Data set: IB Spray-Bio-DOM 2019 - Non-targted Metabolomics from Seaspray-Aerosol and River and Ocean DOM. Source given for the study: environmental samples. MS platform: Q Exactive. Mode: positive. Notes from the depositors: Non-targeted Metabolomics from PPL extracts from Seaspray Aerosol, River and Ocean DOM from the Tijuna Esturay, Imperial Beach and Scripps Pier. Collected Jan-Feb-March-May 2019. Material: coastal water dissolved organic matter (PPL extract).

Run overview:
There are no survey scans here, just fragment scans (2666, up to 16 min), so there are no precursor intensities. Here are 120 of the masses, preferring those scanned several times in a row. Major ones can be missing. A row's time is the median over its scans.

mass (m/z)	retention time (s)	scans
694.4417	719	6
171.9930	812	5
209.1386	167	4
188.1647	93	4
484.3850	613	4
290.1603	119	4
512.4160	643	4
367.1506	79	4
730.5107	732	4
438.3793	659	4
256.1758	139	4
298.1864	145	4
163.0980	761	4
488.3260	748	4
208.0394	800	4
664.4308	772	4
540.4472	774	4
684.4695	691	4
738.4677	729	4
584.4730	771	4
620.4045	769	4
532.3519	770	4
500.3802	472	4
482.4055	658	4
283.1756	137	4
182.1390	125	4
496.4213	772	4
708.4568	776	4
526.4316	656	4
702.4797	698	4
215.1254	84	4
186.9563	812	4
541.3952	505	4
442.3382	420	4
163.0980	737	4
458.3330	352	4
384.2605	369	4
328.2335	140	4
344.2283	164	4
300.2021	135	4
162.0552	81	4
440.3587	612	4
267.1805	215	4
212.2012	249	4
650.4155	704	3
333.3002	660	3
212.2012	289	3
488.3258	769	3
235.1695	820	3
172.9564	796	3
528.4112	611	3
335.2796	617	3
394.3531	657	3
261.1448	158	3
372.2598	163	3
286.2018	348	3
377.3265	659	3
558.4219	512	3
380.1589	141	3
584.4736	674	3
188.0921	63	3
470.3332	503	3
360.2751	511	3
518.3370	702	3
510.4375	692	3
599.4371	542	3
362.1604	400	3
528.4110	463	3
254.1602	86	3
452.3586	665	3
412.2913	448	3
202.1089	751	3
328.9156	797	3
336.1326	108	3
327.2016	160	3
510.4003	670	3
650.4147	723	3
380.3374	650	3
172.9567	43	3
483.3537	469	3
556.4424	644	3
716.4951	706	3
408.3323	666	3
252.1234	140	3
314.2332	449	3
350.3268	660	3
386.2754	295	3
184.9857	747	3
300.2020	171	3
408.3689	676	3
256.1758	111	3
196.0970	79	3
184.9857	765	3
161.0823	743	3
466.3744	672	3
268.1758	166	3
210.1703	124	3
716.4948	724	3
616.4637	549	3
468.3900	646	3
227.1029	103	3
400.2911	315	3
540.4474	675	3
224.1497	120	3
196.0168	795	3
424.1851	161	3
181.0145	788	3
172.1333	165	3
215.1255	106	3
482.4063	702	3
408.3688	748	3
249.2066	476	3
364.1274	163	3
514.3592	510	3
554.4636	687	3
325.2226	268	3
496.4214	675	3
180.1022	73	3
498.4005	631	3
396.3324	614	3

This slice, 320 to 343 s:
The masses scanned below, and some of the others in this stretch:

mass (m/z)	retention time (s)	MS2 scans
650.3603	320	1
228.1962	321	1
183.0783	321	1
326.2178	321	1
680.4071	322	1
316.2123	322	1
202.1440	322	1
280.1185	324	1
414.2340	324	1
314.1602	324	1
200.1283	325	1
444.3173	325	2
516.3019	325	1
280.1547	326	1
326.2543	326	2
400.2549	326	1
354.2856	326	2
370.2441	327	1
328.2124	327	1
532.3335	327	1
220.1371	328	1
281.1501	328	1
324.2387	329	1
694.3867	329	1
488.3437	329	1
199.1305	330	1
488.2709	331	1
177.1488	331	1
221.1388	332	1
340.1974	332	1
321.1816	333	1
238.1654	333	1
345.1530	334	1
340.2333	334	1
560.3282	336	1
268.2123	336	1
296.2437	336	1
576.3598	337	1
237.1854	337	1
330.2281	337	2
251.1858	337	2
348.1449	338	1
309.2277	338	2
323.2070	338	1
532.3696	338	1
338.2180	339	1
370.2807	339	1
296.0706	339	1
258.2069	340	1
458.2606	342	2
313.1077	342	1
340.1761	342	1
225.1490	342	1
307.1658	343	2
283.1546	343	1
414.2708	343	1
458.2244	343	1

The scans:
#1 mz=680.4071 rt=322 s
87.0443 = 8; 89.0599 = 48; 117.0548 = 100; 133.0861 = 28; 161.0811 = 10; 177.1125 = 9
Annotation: [M+NH4]+ of C29H58O16; best candidate, uncertain: COC(=O)COCCOCCOCCOCCOCCOCCOCCOCCOCCOCCOCCOCCOCCO. Estimated probability 0.69.
Chance of each structure for C29H58O16 [M+NH4]+:
- COC(=O)COCCOCCOCCOCCOCCOCCOCCOCCOCCOCCOCCOCCOCCO, p=69%
- O=C(O)CCOCCOCCOCCOCCOCCOCCOCCOCCOCCOCCOCCOCCOCCO, p=3%
- not listed, p=28%
Fragment ions:
- 87.0443 C4H7O2+
- 89.0599 C4H9O2+
- 117.0548 C5H9O3+
- 133.0861 C6H13O3+
- 161.0811 C7H13O4+
- 177.1125 C8H17O4+

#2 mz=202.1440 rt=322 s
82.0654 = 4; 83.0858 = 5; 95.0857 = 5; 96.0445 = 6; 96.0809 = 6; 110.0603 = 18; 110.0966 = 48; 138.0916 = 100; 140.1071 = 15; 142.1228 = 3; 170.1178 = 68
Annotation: Composition C10H20NO3+; not identified further. Estimated probability 1.00.
Fragment ions:
- 82.0654 C5H8N+ loss of C5H12O3
- 83.0858 C6H11+ loss of C4H9NO3
- 95.0857 C7H11+ loss of C3H9NO3
- 96.0445 C5H6NO+
- 96.0809 C6H10N+ loss of C4H10O3
- 110.0603 C6H8NO+
- 110.0966 C7H12N+ loss of C3H8O3
- 138.0916 C8H12NO+
- 140.1071 C8H14NO+ loss of C2H6O2
- 170.1178 C9H16NO2+ loss of CH4O

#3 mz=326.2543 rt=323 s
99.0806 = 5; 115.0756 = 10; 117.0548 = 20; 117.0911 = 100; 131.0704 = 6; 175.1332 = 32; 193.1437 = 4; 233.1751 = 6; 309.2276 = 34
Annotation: [M+NH4]+ of C15H32O6; a weak lead is PPG (5), CC(O)COC(C)COC(C)COC(C)COC(C)CO or something close to it. Estimated probability 0.56.
Chance of each structure for C15H32O6 [M+NH4]+:
- PPG (5), CC(O)COC(C)COC(C)COC(C)COC(C)CO, p=33%
- OCCCOCCCOCCCOCCCOCCCO, p=22%
- CC(O)COCC(C)OCC(C)OCC(C)OCC(C)O (in silico), p=6%
- CC(O)COC(C)COCC(C)OCC(C)OCC(C)O, p=4%
- CC(O)COCC(C)OC(C)COCC(C)OC(C)CO, p=3%
- not listed, p=32%
Fragment ions:
- 99.0806 C6H11O+
- 115.0756 C6H11O2+
- 117.0548 C5H9O3+
- 117.0911 C6H13O2+
- 131.0704 C6H11O3+
- 175.1332 C9H19O3+
- 193.1437 C9H21O4+ loss of C6H15NO2
- 233.1751 C12H25O4+
- 309.2276 C15H33O6+ loss of NH3

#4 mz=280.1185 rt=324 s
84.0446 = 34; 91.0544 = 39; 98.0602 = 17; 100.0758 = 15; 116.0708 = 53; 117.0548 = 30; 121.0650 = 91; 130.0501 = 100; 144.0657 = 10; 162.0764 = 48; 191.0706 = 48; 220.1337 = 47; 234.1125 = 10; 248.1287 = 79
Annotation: C14H18NO5+; most likely C14H17NO5 as [M+H]+. No structure assigned. Estimated probability 0.98. Likely class: Carboxylic acids and derivatives.
Chance of each structure for C14H17NO5 [M+H]+:
- 2-[(2-phenylacetyl)amino]hexanedioic acid, O=C(O)CCCC(NC(=O)Cc1ccccc1)C(=O)O, p=7%
- 5-methoxy-5-oxo-2-[(2-phenylacetyl)amino]pentanoic acid, COC(=O)CCC(NC(=O)Cc1ccccc1)C(=O)O, p=3%
- not listed, p=90%
Fragment ions:
- 84.0446 C4H6NO+ loss of C10H12O4
- 91.0544 C7H7+ loss of C7H11NO5
- 98.0602 C5H8NO+ loss of C9H10O4
- 100.0758 C5H10NO+ loss of C9H8O4
- 116.0708 C5H10NO2+ loss of C9H8O3
- 117.0548 C5H9O3+ loss of C9H9NO2
- 121.0650 C8H9O+ loss of C6H9NO4
- 130.0501 C5H8NO3+ loss of C9H10O2
- 144.0657 C6H10NO3+ loss of C8H8O2
- 162.0764 C6H12NO4+ loss of C8H6O
- 191.0706 C11H11O3+ loss of C3H7NO2
- 234.1125 C13H16NO3+ loss of CH2O2

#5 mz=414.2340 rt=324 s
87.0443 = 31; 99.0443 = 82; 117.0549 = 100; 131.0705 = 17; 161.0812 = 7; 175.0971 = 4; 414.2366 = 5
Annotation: C17H36NO10+; most likely C17H32O10 as [M+NH4]+. No structure assigned. Estimated probability 0.98. Likely class: Carboxylic acids and derivatives.
Chance of each structure for C17H32O10 [M+NH4]+:
- COC(=O)CCOCCOCCOCCOCCOCCOCCC(=O)O, p=22%
- COC(=O)CCOCCOCCOCCOCCOCCOCC(=O)OC, p=10%
- not listed, p=68%
Fragment ions:
- 87.0443 C4H7O2+
- 99.0443 C5H7O2+
- 117.0549 C5H9O3+
- 131.0705 C6H11O3+
- 161.0812 C7H13O4+
- 175.0971 C8H15O4+
- 414.2366 C17H36NO10+ (precursor)

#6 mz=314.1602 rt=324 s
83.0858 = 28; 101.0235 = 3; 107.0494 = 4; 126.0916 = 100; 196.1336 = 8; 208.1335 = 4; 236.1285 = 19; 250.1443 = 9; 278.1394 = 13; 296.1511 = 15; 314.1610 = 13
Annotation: Composition C15H24NO6+; not identified further. Estimated probability 0.97.
Fragment ions:
- 83.0858 C6H11+
- 126.0916 C7H12NO+ loss of C8H12O5
- 196.1336 C11H18NO2+ loss of C4H6O4
- 236.1285 C13H18NO3+ loss of C2H6O3
- 250.1443 C14H20NO3+ loss of CH2O2 + H2O
- 278.1394 C15H20NO4+ loss of 2 H2O
- 314.1610 C15H24NO6+ (precursor)

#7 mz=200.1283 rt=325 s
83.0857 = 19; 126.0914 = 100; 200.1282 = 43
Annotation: C10H18NO3+; most likely C10H17NO3 as [M+H]+. No structure assigned. Estimated probability 0.96.
Fragment ions:
- 83.0857 C6H11+ loss of C4H7NO3
- 126.0914 C7H12NO+ loss of C3H6O2
- 200.1282 C10H18NO3+ (precursor)

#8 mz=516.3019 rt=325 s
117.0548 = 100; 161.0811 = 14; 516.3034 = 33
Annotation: C22H46NO12+; most likely C22H42O12 as [M+NH4]+. No structure assigned. Estimated probability 0.98.
Fragment ions:
- 117.0548 C5H9O3+
- 161.0811 C7H13O4+
- 516.3034 C22H46NO12+ (precursor)

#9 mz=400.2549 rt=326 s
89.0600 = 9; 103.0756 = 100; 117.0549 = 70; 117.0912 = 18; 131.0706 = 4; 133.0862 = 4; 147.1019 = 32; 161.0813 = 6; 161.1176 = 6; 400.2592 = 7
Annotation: C17H38NO9+; most likely C17H34O9 as [M+NH4]+. No structure assigned. Estimated probability 0.91. Likely class: Carboxylic acids and derivatives.
Chance of each structure:
- COCCOCCOCCOCCOCCOCCOCCC(=O)OC as [M+NH4]+, p=18%
- CCOCCOCCOCCOCCOCCOCCOCC(=O)OC as [M+NH4]+, p=6%
- COCCOCCOCCOCCOCCOCCOCCOCCON as [M+H]+, p=5%
- not listed, p=71%
Fragment ions:
- 89.0600 C4H9O2+
- 103.0756 C5H11O2+
- 117.0549 C5H9O3+
- 117.0912 C6H13O2+
- 133.0862 C6H13O3+
- 147.1019 C7H15O3+
- 161.0813 C7H13O4+
- 161.1176 C8H17O3+
- 400.2592 C17H38NO9+ (precursor)

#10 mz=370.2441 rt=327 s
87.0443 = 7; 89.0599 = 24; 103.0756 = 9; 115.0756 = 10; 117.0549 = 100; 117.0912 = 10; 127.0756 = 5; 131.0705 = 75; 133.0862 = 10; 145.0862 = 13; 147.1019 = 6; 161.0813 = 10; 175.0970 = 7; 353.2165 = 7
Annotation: C16H36NO8+; most likely C16H32O8 as [M+NH4]+. No structure assigned. Estimated probability 0.97. Likely class: Carboxylic acids and derivatives.
Fragment ions:
- 87.0443 C4H7O2+
- 89.0599 C4H9O2+
- 103.0756 C5H11O2+
- 115.0756 C6H11O2+
- 117.0549 C5H9O3+
- 117.0912 C6H13O2+
- 127.0756 C7H11O2+
- 131.0705 C6H11O3+
- 133.0862 C6H13O3+
- 145.0862 C7H13O3+
- 147.1019 C7H15O3+
- 161.0813 C7H13O4+
- 175.0970 C8H15O4+

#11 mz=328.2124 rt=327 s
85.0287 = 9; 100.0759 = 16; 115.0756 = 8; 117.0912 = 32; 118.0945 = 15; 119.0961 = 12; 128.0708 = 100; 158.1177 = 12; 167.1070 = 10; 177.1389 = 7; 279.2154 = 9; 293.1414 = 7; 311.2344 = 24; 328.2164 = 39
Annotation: Composition C17H30NO5+; not identified further. Estimated probability 1.00. Likely class: Carboxylic acids and derivatives.
Fragment ions:
- 85.0287 C4H5O2+
- 100.0759 C5H10NO+
- 115.0756 C6H11O2+
- 117.0912 C6H13O2+
- 128.0708 C6H10NO2+
- 158.1177 C8H16NO2+ loss of C9H14O3
- 167.1070 C10H15O2+ loss of C7H15NO3

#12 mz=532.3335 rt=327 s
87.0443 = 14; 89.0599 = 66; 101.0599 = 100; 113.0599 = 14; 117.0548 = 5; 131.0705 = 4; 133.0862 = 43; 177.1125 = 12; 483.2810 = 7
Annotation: C23H50NO12+; most likely C23H46O12 as [M+NH4]+. No structure assigned. Estimated probability 0.95.
Chance of each structure for C23H46O12 [M+NH4]+:
- COC(=O)CCCOCCOCCOCCOCCOCCOCCOCCOCCOCCO (in silico), p=4%
- CCOC(=O)CCOCCOCCOCCOCCOCCOCCOCCOCCOCCO, p=4%
- OCCOCCOCCOCCOCCOCCOCCOCCOCCOCCOCC1CO1, p=3%
- not listed, p=89%
Fragment ions:
- 87.0443 C4H7O2+
- 89.0599 C4H9O2+
- 101.0599 C5H9O2+
- 113.0599 C6H9O2+
- 117.0548 C5H9O3+
- 131.0705 C6H11O3+
- 133.0862 C6H13O3+
- 177.1125 C8H17O4+
- 483.2810 C22H43O11+

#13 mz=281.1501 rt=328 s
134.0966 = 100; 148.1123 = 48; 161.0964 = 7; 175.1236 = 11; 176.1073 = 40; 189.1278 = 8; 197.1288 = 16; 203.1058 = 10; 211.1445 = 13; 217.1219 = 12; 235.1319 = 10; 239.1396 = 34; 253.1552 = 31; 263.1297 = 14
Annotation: Composition C14H21N2O4+; not identified further. Estimated probability 0.96. Likely class: Carboxylic acids and derivatives. This scan alone may not settle the call.
Chance of each structure for C14H20N2O4 [M+H]+:
- CC(=O)NC(CCCCn1c(C)ccc1C=O)C(=O)O (in silico), p=12%
- CC(=O)NC1C=CC(CCC(NC(C)=O)C(=O)O)C=C1, p=8%
- CC(=O)NC(CCCCn1cccc1C(C)=O)C(=O)O (in silico), p=4%
- not listed, p=76%
Fragment ions:
- 134.0966 C9H12N+ loss of C5H9NO4
- 148.1123 C10H14N+ loss of C4H7NO4
- 161.0964 C11H13O+ loss of C3H8N2O3
- 175.1236 C11H15N2+ loss of C3H6O4
- 176.1073 C11H14NO+ loss of C3H7NO3
- 189.1278 C13H17O+ loss of CH4N2O3
- 197.1288 C10H17N2O2+ loss of C4H4O2
- 211.1445 C11H19N2O2+ loss of C3H2O2
- 239.1396 C12H19N2O3+ loss of C2H2O
- 253.1552 C13H21N2O3+ loss of CO

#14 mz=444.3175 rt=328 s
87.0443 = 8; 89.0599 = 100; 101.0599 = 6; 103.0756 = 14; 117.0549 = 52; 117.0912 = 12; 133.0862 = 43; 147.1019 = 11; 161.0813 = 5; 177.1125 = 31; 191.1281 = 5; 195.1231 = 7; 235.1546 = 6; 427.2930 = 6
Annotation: [M+NH4]+ of C20H42O9; a weak lead is OCCOCCOCCOCCCCOCCCCOCCOCCOCCO or something close to it. Estimated probability 0.51. Likely class: Organooxygen compounds.
Fragment ions:
- 87.0443 C4H7O2+
- 89.0599 C4H9O2+
- 101.0599 C5H9O2+
- 103.0756 C5H11O2+
- 117.0549 C5H9O3+
- 117.0912 C6H13O2+
- 133.0862 C6H13O3+
- 147.1019 C7H15O3+
- 161.0813 C7H13O4+
- 177.1125 C8H17O4+
- 191.1281 C9H19O4+
- 195.1231 C8H19O5+
- 235.1546 C11H23O5+

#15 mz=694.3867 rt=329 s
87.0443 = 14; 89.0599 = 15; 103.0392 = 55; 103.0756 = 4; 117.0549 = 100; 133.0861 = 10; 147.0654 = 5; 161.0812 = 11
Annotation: [M+NH4]+ of C29H56O17; best candidate, uncertain: COC(=O)COCCOCCOCCOCCOCCOCCOCCOCCOCCOCCOCCOCCOCC(=O)O. Estimated probability 0.62. Likely class: Carboxylic acids and derivatives.
Chance of each structure for C29H56O17 [M+NH4]+:
- COC(=O)COCCOCCOCCOCCOCCOCCOCCOCCOCCOCCOCCOCCOCC(=O)O, p=62%
- not listed, p=38%
Fragment ions:
- 87.0443 C4H7O2+
- 89.0599 C4H9O2+
- 103.0392 C4H7O3+
- 103.0756 C5H11O2+
- 117.0549 C5H9O3+
- 133.0861 C6H13O3+
- 147.0654 C6H11O4+
- 161.0812 C7H13O4+

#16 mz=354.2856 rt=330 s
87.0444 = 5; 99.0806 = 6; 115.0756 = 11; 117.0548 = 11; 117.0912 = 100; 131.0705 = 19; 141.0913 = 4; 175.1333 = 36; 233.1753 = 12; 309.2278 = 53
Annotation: C17H40NO6+; most likely C17H36O6 as [M+NH4]+. No structure assigned. Estimated probability 0.95. Likely class: Organooxygen compounds.
Chance of each structure for C17H36O6 [M+NH4]+:
- CCOCC(C)OCC(C)OCC(C)OCC(C)OCC(C)O, p=43%
- CCOC(C)COC(C)COC(C)COC(C)COC(C)CO, p=11%
- CCOCCCOCCCOCCCOCCCOCCCO (in silico), p=3%
- not listed, p=43%
Fragment ions:
- 87.0444 C4H7O2+
- 99.0806 C6H11O+
- 115.0756 C6H11O2+
- 117.0548 C5H9O3+
- 117.0912 C6H13O2+
- 131.0705 C6H11O3+
- 141.0913 C8H13O2+
- 175.1333 C9H19O3+
- 309.2278 C15H33O6+ loss of C2H7N

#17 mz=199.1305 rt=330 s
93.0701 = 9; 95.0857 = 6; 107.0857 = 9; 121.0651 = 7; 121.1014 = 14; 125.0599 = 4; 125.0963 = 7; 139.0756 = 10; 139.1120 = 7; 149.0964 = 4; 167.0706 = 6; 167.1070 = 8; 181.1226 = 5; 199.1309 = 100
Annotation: Composition C9H20NaO3+; not identified further. This ion alone may not settle the call.

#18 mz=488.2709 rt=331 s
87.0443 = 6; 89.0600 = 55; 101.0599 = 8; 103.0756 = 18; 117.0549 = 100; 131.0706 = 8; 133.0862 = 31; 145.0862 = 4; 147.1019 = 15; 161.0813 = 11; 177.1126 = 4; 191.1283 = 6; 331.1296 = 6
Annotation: C20H42NO12+; most likely C20H38O12 as [M+NH4]+. No structure assigned. Estimated probability 0.96. Likely class: Carboxylic acids and derivatives.
Fragment ions:
- 87.0443 C4H7O2+
- 89.0600 C4H9O2+
- 101.0599 C5H9O2+
- 103.0756 C5H11O2+
- 117.0549 C5H9O3+
- 131.0706 C6H11O3+
- 133.0862 C6H13O3+
- 147.1019 C7H15O3+
- 161.0813 C7H13O4+
- 177.1126 C8H17O4+
- 191.1283 C9H19O4+

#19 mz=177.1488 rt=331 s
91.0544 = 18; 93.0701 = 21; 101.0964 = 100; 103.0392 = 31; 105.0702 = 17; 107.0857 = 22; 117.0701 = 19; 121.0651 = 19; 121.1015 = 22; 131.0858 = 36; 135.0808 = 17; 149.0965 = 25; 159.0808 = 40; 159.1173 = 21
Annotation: C9H21O3+; most likely C9H20O3 as [M+H]+. No structure assigned.

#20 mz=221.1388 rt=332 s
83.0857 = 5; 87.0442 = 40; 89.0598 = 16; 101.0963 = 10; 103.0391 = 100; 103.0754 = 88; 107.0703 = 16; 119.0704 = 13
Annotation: C10H21O5+; most likely C10H20O5 as [M+H]+. No structure assigned. Estimated probability 0.98.
Chance of each structure for C10H20O5 [M+H]+:
- 2-[2-(2-butoxyethoxy)ethoxy]acetic acid, CCCCOCCOCCOCC(=O)O, p=34%
- not listed, p=66%
Fragment ions:
- 83.0857 C6H11+ loss of C4H10O5
- 87.0442 C4H7O2+ loss of C6H14O3
- 89.0598 C4H9O2+ loss of C6H12O3
- 101.0963 C6H13O+ loss of C4H8O4
- 103.0391 C4H7O3+ loss of C6H14O2
- 103.0754 C5H11O2+ loss of C5H10O3
- 107.0703 C4H11O3+ loss of C6H10O2
- 119.0704 C5H11O3+ loss of C5H10O2

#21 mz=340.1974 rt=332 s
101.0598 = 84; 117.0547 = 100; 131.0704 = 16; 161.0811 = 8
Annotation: C14H30NO8+; most likely C14H26O8 as [M+NH4]+. No structure assigned. Estimated probability 0.95.
Chance of each structure for C14H26O8 [M+NH4]+:
- COC(=O)COCCOCCOCCOCCOCC(C)=O (in silico), p=13%
- COC(=O)CCOCCOCCOCCOCCC(=O)OC, p=3%
- O=CCCOCCOCCOCCOCCOCCC(=O)O, p=3%
- not listed, p=81%
Fragment ions:
- 101.0598 C5H9O2+
- 117.0547 C5H9O3+
- 131.0704 C6H11O3+
- 161.0811 C7H13O4+ loss of C7H17NO4

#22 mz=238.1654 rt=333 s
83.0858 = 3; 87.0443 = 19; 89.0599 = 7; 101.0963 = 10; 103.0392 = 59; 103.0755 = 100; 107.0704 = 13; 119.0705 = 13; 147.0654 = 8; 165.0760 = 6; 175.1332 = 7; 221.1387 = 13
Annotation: Comes out with scan 20, and the two masses fit one molecule, C10H20O5, as [M+H]+ there and [M+NH4]+ here. That would make the ion C10H24NO5+.
Fragment ions:
- 87.0443 C4H7O2+
- 89.0599 C4H9O2+ loss of C6H15NO3
- 101.0963 C6H13O+ loss of C4H11NO4
- 103.0392 C4H7O3+
- 103.0755 C5H11O2+ loss of C5H13NO3
- 107.0704 C4H11O3+ loss of C6H13NO2
- 119.0705 C5H11O3+ loss of C5H13NO2
- 165.0760 C6H13O5+ loss of C4H11N
- 175.1332 C9H19O3+ loss of CH5NO2
- 221.1387 C10H21O5+ loss of NH3

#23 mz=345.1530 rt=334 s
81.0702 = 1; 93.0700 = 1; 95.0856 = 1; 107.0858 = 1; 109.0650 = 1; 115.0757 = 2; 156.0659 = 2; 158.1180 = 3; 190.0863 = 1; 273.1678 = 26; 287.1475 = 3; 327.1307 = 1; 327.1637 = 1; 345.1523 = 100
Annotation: Appears at about the same time as scan 21, and the two masses fit one molecule, C14H26O8, as [M+NH4]+ there and [M+Na]+ here. So this ion is probably C14H26NaO8+.
Fragment ions:
- 81.0702 C6H9+
- 93.0700 C7H9+
- 95.0856 C7H11+
- 107.0858 C8H11+
- 109.0650 C7H9O+
- 115.0757 C6H11O2+
- 273.1678 C12H26NaO5+ loss of C2O3
- 287.1475 C12H24NaO6+ loss of C2H2O2
- 345.1523 C14H26NaO8+ (precursor)

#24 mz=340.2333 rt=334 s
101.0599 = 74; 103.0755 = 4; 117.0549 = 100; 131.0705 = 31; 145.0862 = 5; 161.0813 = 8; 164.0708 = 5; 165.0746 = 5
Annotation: C15H34NO7+; most likely C15H30O7 as [M+NH4]+. No structure assigned. Estimated probability 0.99.
Chance of each structure for C15H30O7 [M+NH4]+:
- CCCCOCCOCCOCCOCCOCC(=O)OC, p=8%
- CCOCCOCCOCCOCCOCCC(=O)OCC, p=4%
- not listed, p=88%
Fragment ions:
- 101.0599 C5H9O2+
- 103.0755 C5H11O2+
- 117.0549 C5H9O3+
- 131.0705 C6H11O3+
- 145.0862 C7H13O3+
- 161.0813 C7H13O4+
- 164.0708 C9H10NO2+

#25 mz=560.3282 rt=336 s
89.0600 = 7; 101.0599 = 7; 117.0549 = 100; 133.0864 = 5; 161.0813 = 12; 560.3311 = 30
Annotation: C24H50NO13+; most likely C24H46O13 as [M+NH4]+. No structure assigned. Estimated probability 0.97.
Chance of each structure for C24H46O13 [M+NH4]+:
- CCOC(=O)CCOCCOCCOCCOCCOCCOCCOCCOCCOCC(=O)OC, p=10%
- COC(=O)CCCOCCOCCOCCOCCOCCOCCOCCOCCOCC(=O)OC (in silico), p=4%
- COC(=O)COCCOCCOCCOCCOCCOCCOCCOCCOCCOCC(C)=O (in silico), p=3%
- not listed, p=83%
Fragment ions:
- 89.0600 C4H9O2+
- 101.0599 C5H9O2+
- 117.0549 C5H9O3+
- 133.0864 C6H13O3+
- 161.0813 C7H13O4+
- 560.3311 C24H50NO13+ (precursor)

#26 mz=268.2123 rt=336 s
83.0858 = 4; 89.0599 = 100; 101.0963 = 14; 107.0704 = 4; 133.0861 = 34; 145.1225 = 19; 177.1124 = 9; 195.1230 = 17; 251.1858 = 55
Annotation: C12H26O5, seen as [M+NH4]+; assigned to Tetraethyleneglycol monobutyl ether, CCCCOCCOCCOCCOCCO. Estimated probability 0.92. Likely class: Organooxygen compounds.
Chance of each structure for C12H26O5 [M+NH4]+:
- Tetraethyleneglycol monobutyl ether, CCCCOCCOCCOCCOCCO, p=92%
- not listed, p=8%
Fragment ions:
- 83.0858 C6H11+
- 89.0599 C4H9O2+
- 101.0963 C6H13O+
- 133.0861 C6H13O3+
- 145.1225 C8H17O2+
- 195.1230 C8H19O5+ loss of C4H11N
- 251.1858 C12H27O5+ loss of NH3

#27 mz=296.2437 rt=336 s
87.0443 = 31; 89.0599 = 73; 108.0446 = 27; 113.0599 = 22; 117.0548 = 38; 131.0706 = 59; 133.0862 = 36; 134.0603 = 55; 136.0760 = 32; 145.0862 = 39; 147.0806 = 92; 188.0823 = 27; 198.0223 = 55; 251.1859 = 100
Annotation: Tentative composition C14H34NO5+. This scan alone may not settle the call. Estimated probability 0.87.
Fragment ions:
- 87.0443 C4H7O2+
- 89.0599 C4H9O2+
- 113.0599 C6H9O2+
- 117.0548 C5H9O3+
- 131.0706 C6H11O3+
- 133.0862 C6H13O3+
- 145.0862 C7H13O3+
- 251.1859 C12H27O5+ loss of C2H7N

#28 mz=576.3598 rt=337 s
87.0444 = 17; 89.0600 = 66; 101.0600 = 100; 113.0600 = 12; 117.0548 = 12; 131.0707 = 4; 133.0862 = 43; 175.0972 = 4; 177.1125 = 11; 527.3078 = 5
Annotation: C25H54NO13+; most likely C25H50O13 as [M+NH4]+. No structure assigned. Estimated probability 0.98.
Chance of each structure for C25H50O13 [M+NH4]+:
- COC(=O)CCCOCCOCCOCCOCCOCCOCCOCCOCCOCCOCCO (in silico), p=7%
- CCOC(=O)CCOCCOCCOCCOCCOCCOCCOCCOCCOCCOCCO, p=5%
- COCCOCCOCCOCCOCCOCCOCCOCCOCCOCCOCCC(=O)OC, p=3%
- not listed, p=85%
Fragment ions:
- 87.0444 C4H7O2+
- 89.0600 C4H9O2+
- 101.0600 C5H9O2+
- 113.0600 C6H9O2+
- 117.0548 C5H9O3+
- 131.0707 C6H11O3+
- 133.0862 C6H13O3+
- 175.0972 C8H15O4+
- 177.1125 C8H17O4+
- 527.3078 C24H47O12+

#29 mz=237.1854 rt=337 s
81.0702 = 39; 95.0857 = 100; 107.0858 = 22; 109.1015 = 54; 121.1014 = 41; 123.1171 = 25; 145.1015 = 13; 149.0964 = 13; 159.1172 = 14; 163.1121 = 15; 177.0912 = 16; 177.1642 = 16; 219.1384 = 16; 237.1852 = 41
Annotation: Composition C15H25O2+; not identified further. Estimated probability 1.00.
Fragment ions:
- 81.0702 C6H9+ loss of C9H16O2
- 95.0857 C7H11+ loss of C8H14O2
- 107.0858 C8H11+ loss of C7H14O2
- 109.1015 C8H13+ loss of C7H12O2
- 121.1014 C9H13+ loss of C6H12O2
- 123.1171 C9H15+ loss of C6H10O2
- 149.0964 C10H13O+ loss of C5H12O
- 159.1172 C12H15+
- 163.1121 C11H15O+ loss of C4H10O
- 177.1642 C13H21+ loss of C2H4O2
- 237.1852 C15H25O2+ (precursor)

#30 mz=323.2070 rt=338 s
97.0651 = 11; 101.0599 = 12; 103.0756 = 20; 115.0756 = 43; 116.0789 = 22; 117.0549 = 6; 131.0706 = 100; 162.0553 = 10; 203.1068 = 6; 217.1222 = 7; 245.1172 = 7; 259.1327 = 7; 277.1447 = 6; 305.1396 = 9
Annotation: Elutes with scan 24, and the two masses fit one molecule, C15H30O7, as [M+NH4]+ there and [M+H]+ here. So this ion is probably C15H31O7+.
Fragment ions:
- 97.0651 C6H9O+
- 101.0599 C5H9O2+
- 103.0756 C5H11O2+
- 115.0756 C6H11O2+
- 117.0549 C5H9O3+
- 131.0706 C6H11O3+ loss of C9H20O4

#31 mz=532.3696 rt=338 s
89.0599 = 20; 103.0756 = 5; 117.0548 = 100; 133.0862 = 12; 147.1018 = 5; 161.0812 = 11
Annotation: C24H54NO11+; most likely C24H50O11 as [M+NH4]+. No structure assigned. Estimated probability 0.99. Likely class: Organooxygen compounds.
Chance of each structure for C24H50O11 [M+NH4]+:
- COCCOCCOCCOCCOCCOCCOCCOCCOCCOCCOC(C)C, p=19%
- not listed, p=81%
Fragment ions:
- 89.0599 C4H9O2+
- 103.0756 C5H11O2+
- 117.0548 C5H9O3+
- 133.0862 C6H13O3+
- 147.1018 C7H15O3+
- 161.0812 C7H13O4+

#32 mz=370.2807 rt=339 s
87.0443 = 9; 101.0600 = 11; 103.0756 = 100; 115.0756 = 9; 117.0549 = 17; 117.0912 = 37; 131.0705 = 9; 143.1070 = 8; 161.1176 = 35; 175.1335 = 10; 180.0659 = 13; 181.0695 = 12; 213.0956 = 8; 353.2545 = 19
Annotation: C17H40NO7+; most likely C17H36O7 as [M+NH4]+. No structure assigned. Estimated probability 0.90.
Fragment ions:
- 87.0443 C4H7O2+
- 101.0600 C5H9O2+
- 103.0756 C5H11O2+
- 115.0756 C6H11O2+
- 117.0549 C5H9O3+
- 117.0912 C6H13O2+
- 131.0705 C6H11O3+
- 143.1070 C8H15O2+
- 161.1176 C8H17O3+
- 175.1335 C9H19O3+
- 353.2545 C17H37O7+ loss of NH3

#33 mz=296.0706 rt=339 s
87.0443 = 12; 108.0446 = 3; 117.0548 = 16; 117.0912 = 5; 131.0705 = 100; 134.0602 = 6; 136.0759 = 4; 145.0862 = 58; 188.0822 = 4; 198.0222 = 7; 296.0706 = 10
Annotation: [M+H]+ of C12H13N3O4S, probably Acetyl-sulfamethoxazole, CC(=O)Nc1ccc(S(=O)(=O)Nc2cc(C)on2)cc1. Estimated probability 0.79.
Chance of each structure for C12H13N3O4S [M+H]+:
- Acetyl-sulfamethoxazole, CC(=O)Nc1ccc(S(=O)(=O)Nc2cc(C)on2)cc1, p=79%
- not listed, p=21%
Fragment ions:
- 87.0443 C4H7O2+
- 117.0548 C5H9O3+ loss of C7H5N3OS
- 131.0705 C6H11O3+ loss of C6H3N3OS
- 134.0602 C8H8NO+ loss of C4H6N2O3S
- 136.0759 C8H10NO+ loss of C4H4N2O3S
- 198.0222 C8H8NO3S+ loss of C4H6N2O
- 296.0706 C12H14N3O4S+ (precursor)

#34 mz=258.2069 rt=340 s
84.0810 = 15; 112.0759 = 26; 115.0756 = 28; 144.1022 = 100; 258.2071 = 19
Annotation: Tentative composition C14H28NO3+. Estimated probability 0.75.
Fragment ions:
- 84.0810 C5H10N+ loss of C9H18O3
- 112.0759 C6H10NO+ loss of C8H18O2
- 115.0756 C6H11O2+ loss of C8H17NO
- 144.1022 C7H14NO2+ loss of C7H14O
- 258.2071 C14H28NO3+ (precursor)

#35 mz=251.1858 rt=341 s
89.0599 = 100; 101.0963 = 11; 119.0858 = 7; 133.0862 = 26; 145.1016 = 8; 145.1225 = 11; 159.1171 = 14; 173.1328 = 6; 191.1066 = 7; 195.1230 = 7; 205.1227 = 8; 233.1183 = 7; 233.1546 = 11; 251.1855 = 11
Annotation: Comes out with scan 26, and together they fit one molecule, C12H26O5, as [M+NH4]+ there and [M+H]+ here. [M+H]+ of C12H26O5; a weak lead is Tetraethyleneglycol monobutyl ether, CCCCOCCOCCOCCOCCO or something close to it. This scan alone may not settle the call. Estimated probability 0.54.
Chance of each structure for C12H26O5 [M+H]+:
- Tetraethyleneglycol monobutyl ether, CCCCOCCOCCOCCOCCO, p=17%
- not listed, p=83%
Fragment ions:
- 89.0599 C4H9O2+ loss of C8H18O3
- 101.0963 C6H13O+ loss of C6H14O4
- 119.0858 C9H11+
- 133.0862 C6H13O3+ loss of C6H14O2
- 145.1225 C8H17O2+ loss of C4H10O3
- 195.1230 C8H19O5+ loss of C4H8
- 251.1855 C12H27O5+ (precursor)

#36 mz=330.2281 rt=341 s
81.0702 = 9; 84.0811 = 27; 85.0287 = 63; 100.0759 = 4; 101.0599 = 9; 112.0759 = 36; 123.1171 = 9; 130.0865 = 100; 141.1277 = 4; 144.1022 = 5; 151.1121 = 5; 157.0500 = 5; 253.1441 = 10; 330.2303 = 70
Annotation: [M+H]+ of CAR 10:1;O, C17H31NO5 (rule-based lipid annotation).
Fragment ions:
- 81.0702 C6H9+
- 84.0811 C5H10N+
- 85.0287 C4H5O2+
- 100.0759 C5H10NO+
- 101.0599 C5H9O2+
- 112.0759 C6H10NO+
- 123.1171 C9H15+
- 130.0865 C6H12NO2+
- 141.1277 C9H17O+ loss of C8H15NO4
- 144.1022 C7H14NO2+ loss of C10H18O3
- 151.1121 C10H15O+ loss of C7H17NO4
- 157.0500 C7H9O4+ loss of C10H23NO
- 253.1441 C14H21O4+
- 330.2303 C17H32NO5+ (precursor)

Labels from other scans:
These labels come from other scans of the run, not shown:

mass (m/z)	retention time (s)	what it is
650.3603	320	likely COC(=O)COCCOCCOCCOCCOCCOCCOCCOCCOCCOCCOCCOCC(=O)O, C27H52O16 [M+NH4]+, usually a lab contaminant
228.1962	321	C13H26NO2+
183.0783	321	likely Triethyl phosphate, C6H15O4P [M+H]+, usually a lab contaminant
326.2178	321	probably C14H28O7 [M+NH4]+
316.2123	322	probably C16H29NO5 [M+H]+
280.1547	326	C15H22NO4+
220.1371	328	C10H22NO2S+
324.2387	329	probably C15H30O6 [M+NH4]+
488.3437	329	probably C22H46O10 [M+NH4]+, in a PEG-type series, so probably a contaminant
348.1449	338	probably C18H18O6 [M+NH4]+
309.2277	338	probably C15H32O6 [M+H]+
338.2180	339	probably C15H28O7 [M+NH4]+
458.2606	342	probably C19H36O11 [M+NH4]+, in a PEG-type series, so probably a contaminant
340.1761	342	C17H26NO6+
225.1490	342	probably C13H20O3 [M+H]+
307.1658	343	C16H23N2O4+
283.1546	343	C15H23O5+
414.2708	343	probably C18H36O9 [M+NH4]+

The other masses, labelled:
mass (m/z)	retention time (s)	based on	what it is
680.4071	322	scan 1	tentatively COC(=O)COCCOCCOCCOCCOCCOCCOCCOCCOCCOCCOCCOCCOCCO, C29H58O16 [M+NH4]+, usually a lab contaminant
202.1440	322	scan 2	C10H20NO3+
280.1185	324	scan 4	probably C14H17NO5 [M+H]+
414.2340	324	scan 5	probably C17H32O10 [M+NH4]+, in a PEG-type series, so probably a contaminant
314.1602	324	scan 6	C15H24NO6+
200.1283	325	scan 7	probably C10H17NO3 [M+H]+
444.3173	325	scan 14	tentatively OCCOCCOCCOCCCCOCCCCOCCOCCOCCO or an isomer, C20H42O9 [M+NH4]+, usually a lab contaminant
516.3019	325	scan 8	probably C22H42O12 [M+NH4]+, in a PEG-type series, so probably a contaminant
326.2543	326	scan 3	tentatively PPG (5) or an isomer, C15H32O6 [M+NH4]+, usually a lab contaminant
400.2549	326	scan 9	probably C17H34O9 [M+NH4]+, in a PEG-type series, so probably a contaminant
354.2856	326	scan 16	probably C17H36O6 [M+NH4]+
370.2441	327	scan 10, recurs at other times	probably C16H32O8 [M+NH4]+ (perhaps background, or a peak's tail)
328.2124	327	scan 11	C17H30NO5+
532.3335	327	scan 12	probably C23H46O12 [M+NH4]+, in a PEG-type series, so probably a contaminant
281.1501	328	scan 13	probably C14H21N2O4+
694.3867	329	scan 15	tentatively COC(=O)COCCOCCOCCOCCOCCOCCOCCOCCOCCOCCOCCOCCOCC(=O)O, C29H56O17 [M+NH4]+, usually a lab contaminant
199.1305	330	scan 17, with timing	probably [M+Na]+ of the molecule that gives 177.1488 (C9H20O3)
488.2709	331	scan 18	probably C20H38O12 [M+NH4]+
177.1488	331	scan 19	probably C9H20O3 [M+H]+
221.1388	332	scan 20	probably C10H20O5 [M+H]+
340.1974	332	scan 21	probably C14H26O8 [M+NH4]+, in a PEG-type series, so probably a contaminant
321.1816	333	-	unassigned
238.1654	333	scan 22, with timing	probably [M+NH4]+ of the molecule that gives 221.1388 (C10H20O5)
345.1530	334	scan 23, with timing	probably [M+Na]+ of the molecule that gives 340.1974 (C14H26O8), in a PEG-type series, so probably a contaminant
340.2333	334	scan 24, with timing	probably [M+NH4]+ of the molecule that gives 323.2070 (C15H30O7)
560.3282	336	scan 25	probably C24H46O13 [M+NH4]+, in a PEG-type series, so probably a contaminant
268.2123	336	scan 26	Tetraethyleneglycol monobutyl ether, C12H26O5 [M+NH4]+, usually a lab contaminant
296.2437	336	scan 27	tentatively C14H34NO5+
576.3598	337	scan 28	probably C25H50O13 [M+NH4]+, in a PEG-type series, so probably a contaminant
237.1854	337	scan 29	C15H25O2+
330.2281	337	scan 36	CAR 10:1;O, C17H31NO5 [M+H]+
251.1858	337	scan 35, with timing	probably [M+H]+ of the molecule that gives 268.2123 (Tetraethyleneglycol monobutyl ether), usually a lab contaminant
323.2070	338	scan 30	probably C15H30O7 [M+H]+
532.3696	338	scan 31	probably C24H50O11 [M+NH4]+, in a PEG-type series, so probably a contaminant
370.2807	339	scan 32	probably C17H36O7 [M+NH4]+, in a PEG-type series, so probably a contaminant
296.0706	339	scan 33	likely Acetyl-sulfamethoxazole, C12H13N3O4S [M+H]+
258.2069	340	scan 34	tentatively C14H28NO3+
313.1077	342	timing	probably [M+H-H2O]+ of the molecule that gives 348.1449 (C18H18O6)
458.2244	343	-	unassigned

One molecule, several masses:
- At 331 s, 2 masses probably come from one molecule, C9H20O3: 177.1488 [M+H]+ and 199.1305 [M+Na]+.
- At 332 s, 2 masses probably come from one molecule, C10H20O5: 221.1388 [M+H]+ and 238.1654 [M+NH4]+.
- At 332 s, 2 masses probably come from one molecule, C14H26O8, in a PEG-type series, so probably a contaminant: 340.1974 [M+NH4]+ and 345.1530 [M+Na]+.
- At 336 s, 2 masses probably come from one molecule, Tetraethyleneglycol monobutyl ether (C12H26O5), usually a lab contaminant: 268.2123 [M+NH4]+ and 251.1858 [M+H]+.
- At 338 s, 2 masses probably come from one molecule, C18H18O6: 348.1449 [M+NH4]+ and 313.1077 [M+H-H2O]+.
- At 338 s, 2 masses probably come from one molecule, C15H30O7: 323.2070 [M+H]+ and 340.2333 [M+NH4]+.